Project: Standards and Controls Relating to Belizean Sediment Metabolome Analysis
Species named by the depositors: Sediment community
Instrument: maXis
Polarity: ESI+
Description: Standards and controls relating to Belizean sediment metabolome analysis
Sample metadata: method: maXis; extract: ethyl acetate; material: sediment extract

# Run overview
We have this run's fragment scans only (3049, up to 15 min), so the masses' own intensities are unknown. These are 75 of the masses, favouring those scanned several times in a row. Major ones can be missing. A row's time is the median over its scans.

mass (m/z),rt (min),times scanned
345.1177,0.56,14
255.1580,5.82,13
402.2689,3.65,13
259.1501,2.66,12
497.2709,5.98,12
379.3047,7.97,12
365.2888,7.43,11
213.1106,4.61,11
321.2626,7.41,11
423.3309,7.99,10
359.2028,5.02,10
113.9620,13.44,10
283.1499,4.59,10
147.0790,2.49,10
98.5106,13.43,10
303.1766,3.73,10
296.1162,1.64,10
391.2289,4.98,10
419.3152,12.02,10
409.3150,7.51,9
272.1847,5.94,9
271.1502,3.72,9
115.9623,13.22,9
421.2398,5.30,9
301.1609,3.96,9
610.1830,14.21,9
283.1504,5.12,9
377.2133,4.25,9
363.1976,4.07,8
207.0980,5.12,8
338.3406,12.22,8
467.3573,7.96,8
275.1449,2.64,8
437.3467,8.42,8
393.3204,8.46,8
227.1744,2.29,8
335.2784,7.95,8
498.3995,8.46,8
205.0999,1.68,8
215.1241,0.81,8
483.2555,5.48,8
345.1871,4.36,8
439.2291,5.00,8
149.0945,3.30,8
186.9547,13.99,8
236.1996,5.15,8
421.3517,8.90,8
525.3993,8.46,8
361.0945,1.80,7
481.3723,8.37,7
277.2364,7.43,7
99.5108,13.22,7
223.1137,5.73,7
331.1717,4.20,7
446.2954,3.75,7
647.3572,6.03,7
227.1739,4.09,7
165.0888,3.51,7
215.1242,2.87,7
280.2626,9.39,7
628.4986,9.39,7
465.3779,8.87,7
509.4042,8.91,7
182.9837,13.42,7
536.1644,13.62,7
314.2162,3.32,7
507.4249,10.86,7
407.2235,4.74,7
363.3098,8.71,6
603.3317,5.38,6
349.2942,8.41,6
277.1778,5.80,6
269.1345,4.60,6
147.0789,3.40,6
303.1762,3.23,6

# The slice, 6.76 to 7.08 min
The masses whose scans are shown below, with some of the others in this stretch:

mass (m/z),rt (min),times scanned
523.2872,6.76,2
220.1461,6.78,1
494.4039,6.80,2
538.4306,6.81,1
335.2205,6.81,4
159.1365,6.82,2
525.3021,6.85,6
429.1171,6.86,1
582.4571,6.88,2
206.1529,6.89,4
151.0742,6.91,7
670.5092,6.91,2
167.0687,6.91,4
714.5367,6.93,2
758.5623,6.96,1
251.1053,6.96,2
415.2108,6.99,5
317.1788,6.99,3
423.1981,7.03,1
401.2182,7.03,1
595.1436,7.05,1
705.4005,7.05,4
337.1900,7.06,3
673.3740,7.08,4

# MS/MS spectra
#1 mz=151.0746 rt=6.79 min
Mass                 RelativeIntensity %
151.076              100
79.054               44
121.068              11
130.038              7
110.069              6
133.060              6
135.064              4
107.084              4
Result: Ion C9H11O2+, likely [M+H]+ of C9H10O2; structure open. (p = 0.85).
Peaks: 151.076 precursor | 79.054 C6H7+ (C3H4O2 lost)
Ranked candidates for C9H10O2 [M+H]+: 4-ethylbenzoic-acid, CCc1ccc(C(=O)O)cc1 (0.06) | 2,4-dimethylbenzoic acid, Cc1ccc(C(=O)O)c(C)c1 (0.04) | something else (0.90)

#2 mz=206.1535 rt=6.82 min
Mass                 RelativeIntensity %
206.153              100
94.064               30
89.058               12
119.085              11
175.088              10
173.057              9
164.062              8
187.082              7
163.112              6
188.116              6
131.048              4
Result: Ion C13H20NO+, likely [M+H]+ of C13H19NO; structure open.

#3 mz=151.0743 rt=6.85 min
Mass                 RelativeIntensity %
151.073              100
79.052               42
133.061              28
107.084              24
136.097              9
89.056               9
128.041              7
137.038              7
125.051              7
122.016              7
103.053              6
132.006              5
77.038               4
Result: Ion C9H11O2+, likely [M+H]+ of C9H10O2; structure open.

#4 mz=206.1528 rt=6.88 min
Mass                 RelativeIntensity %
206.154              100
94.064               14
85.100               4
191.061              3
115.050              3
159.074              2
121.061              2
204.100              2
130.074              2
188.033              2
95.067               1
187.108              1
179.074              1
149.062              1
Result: Ion C13H20NO+, likely [M+H]+ of C13H19NO; structure open. A better scan would help confirm this. (p = 0.80).
Peaks: 206.154 precursor | 94.064 C6H8N+ (C7H12O lost) | 85.100 C6H13+ (C7H7NO lost)

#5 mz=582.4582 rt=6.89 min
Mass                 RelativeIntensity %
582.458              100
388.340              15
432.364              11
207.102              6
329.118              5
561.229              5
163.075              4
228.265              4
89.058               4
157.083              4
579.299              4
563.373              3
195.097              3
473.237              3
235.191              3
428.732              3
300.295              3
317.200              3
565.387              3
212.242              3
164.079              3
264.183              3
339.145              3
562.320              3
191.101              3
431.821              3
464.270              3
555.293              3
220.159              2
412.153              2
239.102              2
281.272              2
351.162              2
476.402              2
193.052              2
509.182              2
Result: Unassigned.

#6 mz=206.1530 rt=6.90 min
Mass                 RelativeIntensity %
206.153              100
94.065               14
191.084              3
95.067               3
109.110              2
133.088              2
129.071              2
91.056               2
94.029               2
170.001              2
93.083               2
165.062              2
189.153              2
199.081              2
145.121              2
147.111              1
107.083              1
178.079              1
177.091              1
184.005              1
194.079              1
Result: Best ion formula, uncertain: C13H20NO+. A better scan would help confirm this.

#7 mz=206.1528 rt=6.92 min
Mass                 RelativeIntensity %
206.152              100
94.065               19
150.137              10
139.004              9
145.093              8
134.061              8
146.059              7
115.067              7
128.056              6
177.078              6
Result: Best ion formula, uncertain: C13H20NO+. A better scan would help confirm this.

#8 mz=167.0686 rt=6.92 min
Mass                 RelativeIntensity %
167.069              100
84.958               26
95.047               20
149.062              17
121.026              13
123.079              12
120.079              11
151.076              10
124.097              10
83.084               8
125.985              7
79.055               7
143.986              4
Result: Mass differences fit CO2 to 123.079, C2H6O to 121.026.

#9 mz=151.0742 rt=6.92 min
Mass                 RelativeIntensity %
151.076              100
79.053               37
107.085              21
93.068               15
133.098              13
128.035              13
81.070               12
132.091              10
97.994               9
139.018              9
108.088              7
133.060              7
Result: Ion C9H11O2+, likely [M+H]+ of C9H10O2; structure open. A better scan would help confirm this. (p = 0.80).
Peaks: 151.076 precursor | 107.085 C8H11+ (CO2 lost) | 93.068 C7H9+ (C2H2O2 lost) | 81.070 C6H9+ (C3H2O2 lost) | 79.053 C6H7+ (C3H4O2 lost)
Ranked candidates for C9H10O2 [M+H]+: 4-ethylbenzoic-acid, CCc1ccc(C(=O)O)cc1 (0.11) | 2,4-dimethylbenzoic acid, Cc1ccc(C(=O)O)c(C)c1 (0.03) | something else (0.86)

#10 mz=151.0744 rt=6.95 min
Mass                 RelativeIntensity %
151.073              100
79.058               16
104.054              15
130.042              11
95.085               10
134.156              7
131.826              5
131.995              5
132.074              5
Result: Best ion formula, uncertain: C9H11O2+. A better scan would help confirm this.

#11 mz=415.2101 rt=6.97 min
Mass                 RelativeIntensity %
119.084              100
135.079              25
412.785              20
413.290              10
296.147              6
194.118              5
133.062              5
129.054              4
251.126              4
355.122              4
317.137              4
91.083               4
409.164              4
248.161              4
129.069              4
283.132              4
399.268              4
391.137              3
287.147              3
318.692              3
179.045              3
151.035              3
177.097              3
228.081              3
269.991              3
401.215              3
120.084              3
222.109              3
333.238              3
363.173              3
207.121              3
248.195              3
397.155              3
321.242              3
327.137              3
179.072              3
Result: Best ion formula, uncertain: C24H31O6+. (p = 0.77).
Peaks: 251.126 C14H19O4+ (C10H12O2 lost) | 135.079 C9H11O+ | 129.054 C6H9O3+ | 119.084 C9H11+
Ranked candidates: Dimethyldibenzylidene sorbitol, Cc1ccc(C2OC3COC(c4ccc(C)c(C)c4)OC3C(C(O)CO)O2)cc1C as [M+H]+ (0.13) | CCc1ccc(C2OC3COC(c4ccc(CC)cc4)OC3C(C(O)CO)O2)cc1 as [M+H]+ (0.10) | Schizandrin, COc1cc2c(c(OC)c1OC)-c1c(cc(OC)c(OC)c1OC)CC(C)(O)C(C)C2 as [M+H-H2O]+ (0.05) | Cc1ccc(C2OC3COC(c4ccc(C)cc4C)OC3C(C(O)CO)O2)c(C)c1 as [M+H]+ (0.03) | something else (0.69)

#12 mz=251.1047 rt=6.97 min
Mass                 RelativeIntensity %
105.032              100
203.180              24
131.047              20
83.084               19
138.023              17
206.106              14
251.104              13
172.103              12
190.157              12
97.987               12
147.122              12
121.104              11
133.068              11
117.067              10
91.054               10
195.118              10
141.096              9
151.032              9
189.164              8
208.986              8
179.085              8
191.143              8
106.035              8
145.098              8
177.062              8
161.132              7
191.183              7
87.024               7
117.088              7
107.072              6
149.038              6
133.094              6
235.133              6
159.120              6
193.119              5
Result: Low-mass fragments fit 91.054 C7H7+, 83.084 C6H11+.

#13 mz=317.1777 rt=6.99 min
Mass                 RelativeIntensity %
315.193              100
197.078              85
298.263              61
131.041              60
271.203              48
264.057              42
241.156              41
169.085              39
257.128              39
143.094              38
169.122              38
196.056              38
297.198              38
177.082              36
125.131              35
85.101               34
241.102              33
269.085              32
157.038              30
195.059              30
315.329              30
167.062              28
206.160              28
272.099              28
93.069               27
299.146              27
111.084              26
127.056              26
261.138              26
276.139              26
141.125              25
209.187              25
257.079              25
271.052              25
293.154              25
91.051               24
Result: Low-mass fragments fit 169.085 C9H13O3+, 93.069 C7H9+, 85.101 C6H13+.

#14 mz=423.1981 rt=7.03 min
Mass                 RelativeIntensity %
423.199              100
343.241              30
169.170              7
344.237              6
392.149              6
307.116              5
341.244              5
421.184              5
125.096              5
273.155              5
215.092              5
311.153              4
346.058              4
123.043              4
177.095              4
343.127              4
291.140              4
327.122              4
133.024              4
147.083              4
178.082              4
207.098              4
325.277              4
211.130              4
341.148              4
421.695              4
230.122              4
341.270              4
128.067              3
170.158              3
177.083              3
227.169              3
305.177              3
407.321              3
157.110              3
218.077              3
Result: Mass differences fit SO3 to 343.241. Low-mass fragments fit 125.096 C8H13O+.

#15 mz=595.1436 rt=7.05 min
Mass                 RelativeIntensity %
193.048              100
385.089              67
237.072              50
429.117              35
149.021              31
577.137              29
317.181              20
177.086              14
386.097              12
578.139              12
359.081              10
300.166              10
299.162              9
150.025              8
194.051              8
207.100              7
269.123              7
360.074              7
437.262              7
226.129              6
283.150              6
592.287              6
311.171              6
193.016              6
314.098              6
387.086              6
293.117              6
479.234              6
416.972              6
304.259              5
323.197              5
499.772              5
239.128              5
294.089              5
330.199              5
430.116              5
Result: Level 4: C21H20F2N10O9 | [M+H]+.
Peaks: 207.100 C12H15O3+ | 193.016 C4H3F2N4O3+

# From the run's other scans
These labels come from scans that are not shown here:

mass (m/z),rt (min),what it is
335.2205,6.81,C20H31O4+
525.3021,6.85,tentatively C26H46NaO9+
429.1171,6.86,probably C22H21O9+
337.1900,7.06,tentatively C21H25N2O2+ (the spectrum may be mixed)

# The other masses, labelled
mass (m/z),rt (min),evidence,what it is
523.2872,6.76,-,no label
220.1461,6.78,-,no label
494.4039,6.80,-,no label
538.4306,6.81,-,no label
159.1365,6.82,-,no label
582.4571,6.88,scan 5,no label
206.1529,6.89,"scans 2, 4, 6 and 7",probably C13H19NO [M+H]+
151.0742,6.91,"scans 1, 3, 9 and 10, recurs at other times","probably C9H10O2 [M+H]+ (perhaps background, or a peak's tail)"
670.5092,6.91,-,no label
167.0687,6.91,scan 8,no label
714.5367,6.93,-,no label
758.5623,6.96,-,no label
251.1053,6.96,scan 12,no label
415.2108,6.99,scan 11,tentatively C24H31O6+
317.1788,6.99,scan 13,no label
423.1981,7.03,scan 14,no label
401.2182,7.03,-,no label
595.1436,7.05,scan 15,probably C21H20F2N10O9 [M+H]+
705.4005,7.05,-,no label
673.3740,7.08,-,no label